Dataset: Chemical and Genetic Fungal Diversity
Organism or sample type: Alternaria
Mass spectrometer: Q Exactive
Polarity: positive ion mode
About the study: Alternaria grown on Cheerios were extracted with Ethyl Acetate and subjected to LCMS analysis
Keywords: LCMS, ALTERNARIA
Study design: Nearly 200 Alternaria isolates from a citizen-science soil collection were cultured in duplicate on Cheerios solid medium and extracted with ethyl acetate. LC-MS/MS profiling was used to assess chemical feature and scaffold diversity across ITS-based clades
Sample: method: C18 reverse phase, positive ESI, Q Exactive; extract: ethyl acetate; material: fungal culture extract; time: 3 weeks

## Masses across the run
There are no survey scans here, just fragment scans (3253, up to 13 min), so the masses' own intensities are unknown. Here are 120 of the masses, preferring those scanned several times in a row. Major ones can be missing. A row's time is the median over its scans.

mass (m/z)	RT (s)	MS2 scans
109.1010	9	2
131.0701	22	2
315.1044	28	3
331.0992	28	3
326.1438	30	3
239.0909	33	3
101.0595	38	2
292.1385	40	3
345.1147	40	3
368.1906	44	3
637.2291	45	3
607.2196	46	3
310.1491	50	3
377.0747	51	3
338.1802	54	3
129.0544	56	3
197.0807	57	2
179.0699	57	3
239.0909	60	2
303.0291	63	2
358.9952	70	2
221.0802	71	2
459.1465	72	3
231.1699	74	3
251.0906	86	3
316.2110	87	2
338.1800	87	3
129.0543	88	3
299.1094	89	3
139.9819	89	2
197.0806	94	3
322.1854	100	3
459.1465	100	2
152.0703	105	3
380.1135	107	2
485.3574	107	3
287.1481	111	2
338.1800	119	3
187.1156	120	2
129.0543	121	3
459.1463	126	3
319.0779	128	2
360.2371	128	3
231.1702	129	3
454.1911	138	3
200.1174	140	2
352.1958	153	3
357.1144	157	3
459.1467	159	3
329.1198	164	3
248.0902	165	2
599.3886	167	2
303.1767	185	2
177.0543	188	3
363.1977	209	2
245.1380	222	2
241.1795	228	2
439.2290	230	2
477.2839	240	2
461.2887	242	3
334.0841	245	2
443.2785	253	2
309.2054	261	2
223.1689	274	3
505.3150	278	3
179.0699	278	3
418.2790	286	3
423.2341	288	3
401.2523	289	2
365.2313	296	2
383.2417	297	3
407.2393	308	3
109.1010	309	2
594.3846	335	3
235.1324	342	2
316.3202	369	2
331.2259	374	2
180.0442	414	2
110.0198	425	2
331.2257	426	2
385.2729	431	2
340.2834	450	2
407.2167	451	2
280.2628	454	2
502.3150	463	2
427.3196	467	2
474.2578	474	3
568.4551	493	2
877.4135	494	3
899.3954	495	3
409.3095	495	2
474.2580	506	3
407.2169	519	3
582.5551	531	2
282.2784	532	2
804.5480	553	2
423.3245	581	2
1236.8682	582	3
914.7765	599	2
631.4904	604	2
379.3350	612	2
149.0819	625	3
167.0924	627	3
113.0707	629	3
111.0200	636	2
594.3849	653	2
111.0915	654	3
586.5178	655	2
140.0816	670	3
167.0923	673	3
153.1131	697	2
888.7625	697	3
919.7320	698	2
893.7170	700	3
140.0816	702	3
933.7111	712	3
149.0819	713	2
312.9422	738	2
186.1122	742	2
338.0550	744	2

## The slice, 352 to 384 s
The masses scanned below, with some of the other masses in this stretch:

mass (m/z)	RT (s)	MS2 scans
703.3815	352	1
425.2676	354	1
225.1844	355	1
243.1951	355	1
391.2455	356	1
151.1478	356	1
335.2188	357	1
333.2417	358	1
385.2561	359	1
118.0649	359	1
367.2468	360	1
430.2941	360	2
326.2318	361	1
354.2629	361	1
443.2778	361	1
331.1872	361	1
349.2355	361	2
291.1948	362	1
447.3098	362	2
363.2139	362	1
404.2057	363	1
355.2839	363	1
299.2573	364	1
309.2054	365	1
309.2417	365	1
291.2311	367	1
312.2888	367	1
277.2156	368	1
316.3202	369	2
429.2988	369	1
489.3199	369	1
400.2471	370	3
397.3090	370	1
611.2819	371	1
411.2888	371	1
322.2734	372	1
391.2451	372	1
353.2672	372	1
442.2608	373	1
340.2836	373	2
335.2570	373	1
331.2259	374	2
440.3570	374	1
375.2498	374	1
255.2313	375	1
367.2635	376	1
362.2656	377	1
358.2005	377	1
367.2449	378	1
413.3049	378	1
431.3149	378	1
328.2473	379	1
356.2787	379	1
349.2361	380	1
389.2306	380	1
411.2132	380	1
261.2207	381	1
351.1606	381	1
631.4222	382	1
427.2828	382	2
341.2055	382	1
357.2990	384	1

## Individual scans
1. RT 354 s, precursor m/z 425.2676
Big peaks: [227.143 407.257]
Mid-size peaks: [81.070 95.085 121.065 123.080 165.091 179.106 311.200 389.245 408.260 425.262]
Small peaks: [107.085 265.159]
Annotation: Ion formula C27H37O4+; adduct and structure open.
Peaks: 81.070 C6H9+; 95.085 C7H11+; 107.085 C8H11+; 121.065 C8H9O+; 123.080 C8H11O+; 165.091 C10H13O2+; 179.106 C11H15O2+; 227.143 C16H19O+; 265.159 C19H21O+; 311.200 C21H27O2+; 407.257 C27H35O3+ loss of H2O

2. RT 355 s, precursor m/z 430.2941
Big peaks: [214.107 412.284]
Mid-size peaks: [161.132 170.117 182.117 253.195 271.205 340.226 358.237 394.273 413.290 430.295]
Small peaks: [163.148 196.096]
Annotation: [M+H]+ of C26H39NO4; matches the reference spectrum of C1(C)CC(C)CC2C=CC(C3(C)OC3C)C(C(=O)c3c(O)c(C(C)CC)n(C)c3O)C12.
Peaks: 161.132 C12H17+; 163.148 C12H19+; 170.117 C9H16NO2+ (piece *c1c(O)c(C(C)CC)n(C)c1O); 182.117 C10H16NO2+; 196.096 C10H14NO3+ (piece *C(=O)c1c(O)c(C(C)CC)n(C)c1O); 214.107 C10H16NO4+; 340.226 C22H30NO2+ loss of C4H10O2; 358.237 C22H32NO3+ (piece *C1C=CC2CC(C)CC(C)C2C1C(=O)c1c(O)c(C(C)CC)n(C)c1O); 394.273 C26H36NO2+ loss of 2 H2O; 412.284 C26H38NO3+ loss of H2O; 430.295 C26H40NO4+ precursor

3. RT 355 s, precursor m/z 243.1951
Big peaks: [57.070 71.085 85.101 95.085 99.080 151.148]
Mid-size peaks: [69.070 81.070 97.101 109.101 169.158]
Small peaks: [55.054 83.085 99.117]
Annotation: Ion formula C14H27O3+; adduct and structure open.
Peaks: 55.054 C4H7+; 57.070 C4H9+; 69.070 C5H9+; 71.085 C5H11+; 81.070 C6H9+; 83.085 C6H11+; 85.101 C6H13+; 95.085 C7H11+; 97.101 C7H13+; 99.080 C6H11O+; 99.117 C7H15+; 109.101 C8H13+; 151.148 C11H19+ loss of C3H8O3; 169.158 C11H21O+ loss of C3H6O2

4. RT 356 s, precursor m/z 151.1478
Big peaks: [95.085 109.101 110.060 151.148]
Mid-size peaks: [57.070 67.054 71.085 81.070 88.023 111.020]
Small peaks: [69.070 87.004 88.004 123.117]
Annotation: Ion formula C11H19+; adduct and structure open.
Peaks: 57.070 C4H9+ loss of C7H10; 67.054 C5H7+ loss of C6H12; 69.070 C5H9+ loss of C6H10; 71.085 C5H11+ loss of C6H8; 81.070 C6H9+ loss of C5H10; 95.085 C7H11+ loss of C4H8; 109.101 C8H13+ loss of C3H6; 123.117 C9H15+ loss of C2H4; 151.148 C11H19+ precursor

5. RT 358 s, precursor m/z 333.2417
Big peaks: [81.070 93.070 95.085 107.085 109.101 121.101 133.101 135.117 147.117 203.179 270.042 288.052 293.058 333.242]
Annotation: Ion formula C21H33O3+; adduct and structure open.
Peaks: 81.070 C6H9+; 93.070 C7H9+; 95.085 C7H11+; 107.085 C8H11+; 109.101 C8H13+; 133.101 C10H13+; 135.117 C10H15+; 147.117 C11H15+; 203.179 C15H23+; 333.242 C21H33O3+ precursor

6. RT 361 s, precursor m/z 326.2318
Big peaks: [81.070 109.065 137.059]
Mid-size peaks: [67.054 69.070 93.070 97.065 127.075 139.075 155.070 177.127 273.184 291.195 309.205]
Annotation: Ion formula C18H32NO4+; adduct and structure open.
Peaks: 67.054 C5H7+; 69.070 C5H9+; 81.070 C6H9+; 93.070 C7H9+; 97.065 C6H9O+; 109.065 C7H9O+; 127.075 C7H11O2+; 137.059 C8H9O2+; 139.075 C8H11O2+; 155.070 C8H11O3+; 177.127 C12H17O+; 273.184 C18H25O2+ loss of 2 H2O + NH3; 291.195 C18H27O3+ loss of H2O + NH3; 309.205 C18H29O4+ loss of NH3

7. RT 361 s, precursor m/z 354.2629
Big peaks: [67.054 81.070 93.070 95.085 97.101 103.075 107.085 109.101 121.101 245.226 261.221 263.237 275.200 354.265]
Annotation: C20H36NO4+; most likely C20H32O4 as [M+NH4]+. No structure assigned.
Peaks: 67.054 C5H7+; 81.070 C6H9+; 93.070 C7H9+; 95.085 C7H11+; 97.101 C7H13+; 103.075 C5H11O2+; 107.085 C8H11+; 109.101 C8H13+; 245.226 C18H29+; 261.221 C18H29O+ loss of C2H7NO3; 263.237 C18H31O+ loss of C2H5NO3; 275.200 C18H27O2+; 354.265 C20H36NO4+ precursor

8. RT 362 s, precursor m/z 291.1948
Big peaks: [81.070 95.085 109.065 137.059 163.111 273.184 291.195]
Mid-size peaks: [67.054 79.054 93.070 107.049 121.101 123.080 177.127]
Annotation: Ion formula C18H27O3+; adduct and structure open.
Peaks: 67.054 C5H7+; 79.054 C6H7+; 81.070 C6H9+; 93.070 C7H9+; 95.085 C7H11+; 107.049 C7H7O+; 109.065 C7H9O+; 123.080 C8H11O+; 137.059 C8H9O2+; 163.111 C11H15O+; 177.127 C12H17O+; 273.184 C18H25O2+ loss of H2O; 291.195 C18H27O3+ precursor

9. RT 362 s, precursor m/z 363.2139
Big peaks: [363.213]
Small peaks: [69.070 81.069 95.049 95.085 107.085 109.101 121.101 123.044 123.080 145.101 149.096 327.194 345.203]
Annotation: Ion formula C19H32NaO5+; adduct and structure open. Another ion of the same compound would help confirm this.
Peaks: 69.070 C5H9+; 81.069 C6H9+; 95.049 C6H7O+; 95.085 C7H11+; 107.085 C8H11+; 109.101 C8H13+; 123.044 C7H7O2+; 123.080 C8H11O+; 145.101 C11H13+; 149.096 C10H13O+; 345.203 C19H30NaO4+ loss of H2O; 363.213 C19H32NaO5+ precursor

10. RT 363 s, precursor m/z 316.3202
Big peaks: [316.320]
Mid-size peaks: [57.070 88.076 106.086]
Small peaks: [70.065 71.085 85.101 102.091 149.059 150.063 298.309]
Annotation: Ion formula C19H42NO2+; adduct and structure open.
Peaks: 57.070 C4H9+; 71.085 C5H11+; 85.101 C6H13+; 316.320 C19H42NO2+ precursor

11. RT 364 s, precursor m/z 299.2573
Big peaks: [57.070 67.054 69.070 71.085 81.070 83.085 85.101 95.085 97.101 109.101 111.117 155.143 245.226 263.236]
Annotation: Ion formula C18H35O3+; adduct and structure open. Class: Fatty Acyls.
Peaks: 57.070 C4H9+; 67.054 C5H7+; 69.070 C5H9+; 71.085 C5H11+; 81.070 C6H9+; 83.085 C6H11+; 85.101 C6H13+; 95.085 C7H11+; 97.101 C7H13+; 109.101 C8H13+; 111.117 C8H15+; 155.143 C10H19O+; 245.226 C18H29+ loss of 3 H2O; 263.236 C18H31O+ loss of 2 H2O

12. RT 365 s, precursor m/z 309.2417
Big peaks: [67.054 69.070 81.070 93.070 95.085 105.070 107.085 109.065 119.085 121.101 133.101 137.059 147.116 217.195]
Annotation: Ion formula C19H33O3+; adduct and structure open.
Peaks: 67.054 C5H7+; 69.070 C5H9+; 81.070 C6H9+; 93.070 C7H9+; 95.085 C7H11+; 105.070 C8H9+; 107.085 C8H11+; 109.065 C7H9O+; 119.085 C9H11+; 133.101 C10H13+; 137.059 C8H9O2+; 147.116 C11H15+; 217.195 C16H25+ loss of C3H8O3

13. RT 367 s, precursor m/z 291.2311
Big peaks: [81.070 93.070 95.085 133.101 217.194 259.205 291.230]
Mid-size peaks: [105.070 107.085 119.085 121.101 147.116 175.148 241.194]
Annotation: Ion formula C19H31O2+; adduct and structure open.
Peaks: 81.070 C6H9+; 93.070 C7H9+; 95.085 C7H11+; 105.070 C8H9+; 107.085 C8H11+; 119.085 C9H11+; 133.101 C10H13+; 147.116 C11H15+; 175.148 C13H19+; 217.194 C16H25+ loss of C3H6O2; 241.194 C18H25+; 259.205 C18H27O+ loss of CH4O; 291.230 C19H31O2+ precursor

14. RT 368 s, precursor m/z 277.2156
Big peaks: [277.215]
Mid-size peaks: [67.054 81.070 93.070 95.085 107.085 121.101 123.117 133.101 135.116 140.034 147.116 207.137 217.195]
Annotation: Ion formula C18H29O2+; adduct and structure open. Class: Fatty Acyls.
Peaks: 67.054 C5H7+; 81.070 C6H9+; 93.070 C7H9+; 95.085 C7H11+; 107.085 C8H11+; 123.117 C9H15+; 133.101 C10H13+; 135.116 C10H15+; 147.116 C11H15+; 207.137 C13H19O2+ loss of C5H10; 217.195 C16H25+ loss of C2H4O2; 277.215 C18H29O2+ precursor

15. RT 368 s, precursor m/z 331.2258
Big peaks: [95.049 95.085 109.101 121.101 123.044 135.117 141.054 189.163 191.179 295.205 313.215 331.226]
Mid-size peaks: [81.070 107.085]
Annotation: Ion formula C21H31O3+; adduct and structure open. Class: Prenol lipids.
Peaks: 81.070 C6H9+; 95.049 C6H7O+; 95.085 C7H11+; 107.085 C8H11+; 109.101 C8H13+; 123.044 C7H7O2+; 135.117 C10H15+; 141.054 C7H9O3+; 189.163 C14H21+; 191.179 C14H23+; 295.205 C21H27O+ loss of 2 H2O; 313.215 C21H29O2+ loss of H2O; 331.226 C21H31O3+ precursor

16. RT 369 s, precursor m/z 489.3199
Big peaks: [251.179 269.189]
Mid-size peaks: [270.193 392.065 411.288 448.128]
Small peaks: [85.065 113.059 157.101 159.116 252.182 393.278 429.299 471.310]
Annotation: Ion formula C29H45O6+; adduct and structure open. Class: Steroids and steroid derivatives.
Peaks: 85.065 C5H9O+; 113.059 C6H9O2+; 157.101 C12H13+; 159.116 C12H15+; 251.179 C19H23+; 269.189 C19H25O+; 393.278 C27H37O2+; 411.288 C27H39O3+ loss of C2H6O3; 429.299 C27H41O4+ loss of C2H4O2; 471.310 C29H43O5+ loss of H2O

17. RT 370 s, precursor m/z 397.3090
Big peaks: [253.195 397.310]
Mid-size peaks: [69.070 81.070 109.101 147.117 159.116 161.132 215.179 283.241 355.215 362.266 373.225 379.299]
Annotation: Ion formula C27H41O2+; adduct and structure open.
Peaks: 69.070 C5H9+; 81.070 C6H9+; 109.101 C8H13+; 147.117 C11H15+; 159.116 C12H15+; 161.132 C12H17+; 215.179 C16H23+; 253.195 C19H25+; 283.241 C21H31+; 379.299 C27H39O+ loss of H2O; 397.310 C27H41O2+ precursor

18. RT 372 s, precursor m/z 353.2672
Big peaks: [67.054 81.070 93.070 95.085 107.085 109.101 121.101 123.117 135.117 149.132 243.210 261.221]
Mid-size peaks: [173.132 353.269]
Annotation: Lipid MG 18:3 (C21H36O4, [M+H]+); chains and positions are not fixed.
Peaks: 67.054 C5H7+; 81.070 C6H9+; 93.070 C7H9+; 95.085 C7H11+; 107.085 C8H11+; 109.101 C8H13+; 123.117 C9H15+; 135.117 C10H15+; 149.132 C11H17+; 173.132 C13H17+; 243.210 C18H27+; 261.221 C18H29O+ loss of C3H8O3; 353.269 C21H37O4+ precursor

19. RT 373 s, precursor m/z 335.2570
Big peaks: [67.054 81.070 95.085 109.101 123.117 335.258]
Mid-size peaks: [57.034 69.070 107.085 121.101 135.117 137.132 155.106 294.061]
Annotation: Elutes with scan 18, and the two masses fit one molecule, C21H36O4, as [M+H]+ there and [M+H-H2O]+ here. So this ion is probably C21H35O3+.
Peaks: 57.034 C3H5O+; 67.054 C5H7+; 69.070 C5H9+; 81.070 C6H9+; 95.085 C7H11+; 107.085 C8H11+; 109.101 C8H13+; 123.117 C9H15+; 135.117 C10H15+; 137.132 C10H17+; 155.106 C9H15O2+; 335.258 C21H35O3+ precursor

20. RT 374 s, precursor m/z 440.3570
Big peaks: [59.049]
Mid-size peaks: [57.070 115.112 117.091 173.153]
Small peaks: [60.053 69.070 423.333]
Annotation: C22H50NO7+; most likely C22H46O7 as [M+NH4]+. No structure assigned. Class: Organooxygen compounds.
Peaks: 57.070 C4H9+; 59.049 C3H7O+; 115.112 C7H15O+; 117.091 C6H13O2+; 173.153 C10H21O2+
Possible structures for C22H46O7 [M+NH4]+ (probability): CCCCOCC(C)OCC(C)OCC(C)OCC(C)OCC(C)OCC(C)O, p=0.29; CCCCOC(C)COC(C)COC(C)COC(C)COC(C)COC(C)CO, p=0.18; CC(C)COC(C)COC(C)COC(C)COC(C)COC(C)COC(C)CO, p=0.04; none of these, p=0.49

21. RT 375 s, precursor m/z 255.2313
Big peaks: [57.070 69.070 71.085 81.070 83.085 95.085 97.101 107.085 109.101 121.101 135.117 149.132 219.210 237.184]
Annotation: Ion formula C16H31O2+; adduct and structure open. Class: Fatty Acyls.
Peaks: 57.070 C4H9+; 69.070 C5H9+; 71.085 C5H11+; 81.070 C6H9+; 83.085 C6H11+; 95.085 C7H11+; 97.101 C7H13+; 107.085 C8H11+; 109.101 C8H13+; 135.117 C10H15+; 219.210 C16H27+ loss of 2 H2O

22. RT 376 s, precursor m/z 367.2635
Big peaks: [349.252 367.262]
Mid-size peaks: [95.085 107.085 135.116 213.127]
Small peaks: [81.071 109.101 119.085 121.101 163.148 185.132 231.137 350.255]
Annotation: Ion formula C25H35O2+; adduct and structure open. Class: Prenol lipids.
Peaks: 81.071 C6H9+; 95.085 C7H11+; 107.085 C8H11+; 109.101 C8H13+; 119.085 C9H11+; 135.116 C10H15+; 163.148 C12H19+; 185.132 C14H17+; 213.127 C15H17O+; 231.137 C15H19O2+; 349.252 C25H33O+ loss of H2O; 367.262 C25H35O2+ precursor

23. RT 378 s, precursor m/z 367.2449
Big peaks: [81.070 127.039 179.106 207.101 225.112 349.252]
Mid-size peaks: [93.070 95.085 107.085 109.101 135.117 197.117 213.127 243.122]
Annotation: Best ion formula, uncertain: C19H36NaO5+. Another ion of the same compound would help confirm this.
Peaks: 81.070 C6H9+; 93.070 C7H9+; 95.085 C7H11+; 107.085 C8H11+; 109.101 C8H13+; 127.039 C6H7O3+; 135.117 C10H15+; 179.106 C11H15O2+; 197.117 C11H17O3+

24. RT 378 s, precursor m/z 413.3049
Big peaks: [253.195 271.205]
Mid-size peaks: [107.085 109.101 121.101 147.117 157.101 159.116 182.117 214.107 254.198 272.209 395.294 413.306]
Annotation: Ion formula C27H41O3+; adduct and structure open. Class: Steroids and steroid derivatives.
Peaks: 107.085 C8H11+; 109.101 C8H13+; 147.117 C11H15+; 157.101 C12H13+; 159.116 C12H15+; 253.195 C19H25+; 271.205 C19H27O+; 395.294 C27H39O2+ loss of H2O; 413.306 C27H41O3+ precursor

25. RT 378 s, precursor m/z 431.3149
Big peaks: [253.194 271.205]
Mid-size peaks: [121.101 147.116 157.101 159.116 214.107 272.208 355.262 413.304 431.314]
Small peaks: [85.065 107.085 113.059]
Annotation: Level 3: related to the [M+H]+ ion of diosgenin, CC1CCC2(OC1)OC1CC3C4CC=C5CC(O)CCC5(C)C4CCC3(C)C1C2C, with +O (+15.9949 Da). Ion C27H43O4+, neutral C27H42O4. Reads as an extra oxygen (hydroxylated or oxidized form). The scaffold is a hypothesis.
Peaks: 107.085 C8H11+; 147.116 C11H15+; 157.101 C12H13+; 159.116 C12H15+; 253.194 C19H25+; 271.205 C19H27O+; 431.314 C27H43O4+ precursor

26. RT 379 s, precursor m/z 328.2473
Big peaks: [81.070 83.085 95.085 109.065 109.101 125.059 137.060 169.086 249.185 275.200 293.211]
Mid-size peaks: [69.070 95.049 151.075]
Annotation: Ion formula C18H34NO4+; adduct and structure open.
Peaks: 69.070 C5H9+; 81.070 C6H9+; 83.085 C6H11+; 95.049 C6H7O+; 95.085 C7H11+; 109.065 C7H9O+; 109.101 C8H13+; 125.059 C7H9O2+; 137.060 C8H9O2+; 151.075 C9H11O2+; 169.086 C9H13O3+; 249.185 C16H25O2+; 275.200 C18H27O2+ loss of 2 H2O + NH3; 293.211 C18H29O3+ loss of H2O + NH3

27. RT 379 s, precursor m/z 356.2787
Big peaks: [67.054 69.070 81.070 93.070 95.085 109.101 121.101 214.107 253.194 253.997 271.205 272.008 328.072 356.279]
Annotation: Ion formula C20H38NO4+; adduct and structure open.
Peaks: 67.054 C5H7+; 69.070 C5H9+; 81.070 C6H9+; 93.070 C7H9+; 95.085 C7H11+; 109.101 C8H13+; 214.107 C10H16NO4+; 253.194 C19H25+; 271.205 C19H27O+; 356.279 C20H38NO4+ precursor

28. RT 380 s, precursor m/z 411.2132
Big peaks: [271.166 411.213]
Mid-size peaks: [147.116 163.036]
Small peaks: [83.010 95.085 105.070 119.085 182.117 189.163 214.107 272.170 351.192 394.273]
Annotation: C23H32NaO5+; most likely C23H32O5 as [M+Na]+. No structure assigned.
Peaks: 83.010 C2H4NaO2+; 105.070 C8H9+; 147.116 C11H15+; 163.036 C7H8NaO3+; 271.166 C16H24NaO2+; 351.192 C21H28NaO3+ loss of C2H4O2; 411.213 C23H32NaO5+ precursor
Possible structures for C23H32O5 [M+Na]+ (probability): Tricycloalternarene b, CC(=O)OCC(C)=CCCC(C)C1=CCC2(C)OC3=C(CC12)C(=O)C(O)CC3, p=0.11; none of these, p=0.89

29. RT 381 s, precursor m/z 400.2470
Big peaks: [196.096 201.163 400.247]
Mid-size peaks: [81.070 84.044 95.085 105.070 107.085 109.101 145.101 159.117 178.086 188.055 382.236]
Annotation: Putatively Altersetin (C24H33NO4, [M+H]+): CC=CC=CC1C=CC2CC(C)CCC2C1(C)C(O)=C1C(=O)C(C(C)O)N=C1O Could also be CC=CC=CC1C=CC2CC(C)CCC2C1(C)C(=O)c1c(O)[nH]c(C(C)O)c1O.
Peaks: 81.070 C6H9+; 84.044 C4H6NO+; 95.085 C7H11+; 105.070 C8H9+; 107.085 C8H11+; 109.101 C8H13+; 145.101 C11H13+; 159.117 C12H15+; 178.086 C10H12NO2+; 196.096 C10H14NO3+; 201.163 C15H21+; 382.236 C24H32NO3+ loss of H2O; 400.247 C24H34NO4+ precursor

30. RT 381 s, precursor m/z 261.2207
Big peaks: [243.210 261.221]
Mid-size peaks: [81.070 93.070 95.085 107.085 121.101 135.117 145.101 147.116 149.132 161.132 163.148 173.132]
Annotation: Ion formula C18H29O+; adduct and structure open. Class: Fatty Acyls.
Peaks: 81.070 C6H9+; 93.070 C7H9+; 95.085 C7H11+; 107.085 C8H11+; 135.117 C10H15+; 145.101 C11H13+; 147.116 C11H15+; 149.132 C11H17+; 161.132 C12H17+; 163.148 C12H19+ loss of C6H10O; 173.132 C13H17+ loss of C5H12O; 243.210 C18H27+ loss of H2O; 261.221 C18H29O+ precursor

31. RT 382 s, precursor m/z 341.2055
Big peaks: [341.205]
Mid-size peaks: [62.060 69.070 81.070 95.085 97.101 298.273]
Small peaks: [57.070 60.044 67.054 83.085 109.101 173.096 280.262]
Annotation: Low-mass fragments fit 109.101 C8H13+, 97.101 C7H13+, 95.085 C7H11+, 83.085 C6H11+, 81.070 C6H9+, 69.070 C5H9+, 67.054 C5H7+, 62.060 C2H8NO+, 60.044 C2H6NO+, 57.070 C4H9+.

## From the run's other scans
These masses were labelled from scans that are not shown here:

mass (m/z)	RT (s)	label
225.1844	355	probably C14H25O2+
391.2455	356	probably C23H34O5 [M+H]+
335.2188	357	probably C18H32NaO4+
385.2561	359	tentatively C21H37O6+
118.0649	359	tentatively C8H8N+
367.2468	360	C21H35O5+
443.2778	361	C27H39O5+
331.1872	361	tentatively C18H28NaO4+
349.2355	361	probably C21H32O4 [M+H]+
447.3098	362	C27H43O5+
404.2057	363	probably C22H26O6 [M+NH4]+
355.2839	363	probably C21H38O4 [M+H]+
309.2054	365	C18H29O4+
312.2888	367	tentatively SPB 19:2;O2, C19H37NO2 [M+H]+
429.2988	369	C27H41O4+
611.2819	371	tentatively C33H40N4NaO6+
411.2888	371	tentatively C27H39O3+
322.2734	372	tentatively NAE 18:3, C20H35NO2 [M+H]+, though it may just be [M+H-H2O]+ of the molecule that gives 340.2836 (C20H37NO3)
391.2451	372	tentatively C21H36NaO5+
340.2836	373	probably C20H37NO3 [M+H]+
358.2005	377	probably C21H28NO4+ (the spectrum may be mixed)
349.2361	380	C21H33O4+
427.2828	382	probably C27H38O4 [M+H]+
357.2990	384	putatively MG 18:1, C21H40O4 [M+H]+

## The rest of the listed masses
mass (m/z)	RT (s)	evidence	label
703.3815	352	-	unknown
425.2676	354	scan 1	C27H37O4+
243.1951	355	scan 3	C14H27O3+
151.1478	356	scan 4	C11H19+
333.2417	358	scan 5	C21H33O3+
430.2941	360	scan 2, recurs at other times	putatively CCC(C)c1c(O)c(C(=O)C2C3C(C)CC(C)CC3C=CC2C2(C)OC2C)c(O)n1C, C26H39NO4 [M+H]+ (perhaps background, or a peak's tail)
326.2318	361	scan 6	C18H32NO4+
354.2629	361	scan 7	probably C20H32O4 [M+NH4]+
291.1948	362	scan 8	C18H27O3+
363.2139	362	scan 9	probably C19H32NaO5+
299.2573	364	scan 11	C18H35O3+
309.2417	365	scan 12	C19H33O3+
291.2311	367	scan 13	C19H31O2+
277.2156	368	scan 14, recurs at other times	C18H29O2+ (perhaps background, or a peak's tail)
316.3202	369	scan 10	C19H42NO2+
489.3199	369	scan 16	C29H45O6+
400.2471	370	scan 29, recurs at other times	putatively Altersetin or an isomer, C24H33NO4 [M+H]+ (perhaps background, or a peak's tail)
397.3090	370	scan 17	C27H41O2+
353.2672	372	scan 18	MG 18:3, C21H36O4 [M+H]+
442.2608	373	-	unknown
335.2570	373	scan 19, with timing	probably [M+H-H2O]+ of the molecule that gives 353.2672 (MG 18:3)
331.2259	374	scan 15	C21H31O3+
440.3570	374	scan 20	probably C22H46O7 [M+NH4]+
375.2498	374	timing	probably [M+Na]+ of the molecule that gives 353.2672 (MG 18:3)
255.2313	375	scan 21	C16H31O2+
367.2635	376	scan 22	C25H35O2+
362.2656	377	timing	probably [M+Na]+ of the molecule that gives 340.2836 (C20H37NO3)
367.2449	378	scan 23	tentatively C19H36NaO5+
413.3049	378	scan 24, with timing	probably [M+H-H2O]+ of the molecule that gives 431.3149 (C27H42O4)
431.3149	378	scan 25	probably C27H42O4 [M+H]+
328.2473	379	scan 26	C18H34NO4+
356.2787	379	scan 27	C20H38NO4+
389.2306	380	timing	probably [M+H]+ of the molecule that gives 411.2132 (C23H32O5)
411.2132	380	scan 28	probably C23H32O5 [M+Na]+
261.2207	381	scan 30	C18H29O+
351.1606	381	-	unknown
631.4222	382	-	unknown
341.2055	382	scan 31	unknown

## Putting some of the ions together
- At 372 s, 3 masses probably come from one molecule, MG 18:3 (C21H36O4): 353.2672 [M+H]+, 375.2498 [M+Na]+ and 335.2570 [M+H-H2O]+.
- At 373 s, 2 masses probably come from one molecule, C20H37NO3: 340.2836 [M+H]+ and 362.2656 [M+Na]+.
- At 378 s, 2 masses probably come from one molecule, C27H42O4: 431.3149 [M+H]+ and 413.3049 [M+H-H2O]+.
- At 380 s, 2 masses probably come from one molecule, C23H32O5: 411.2132 [M+Na]+ and 389.2306 [M+H]+.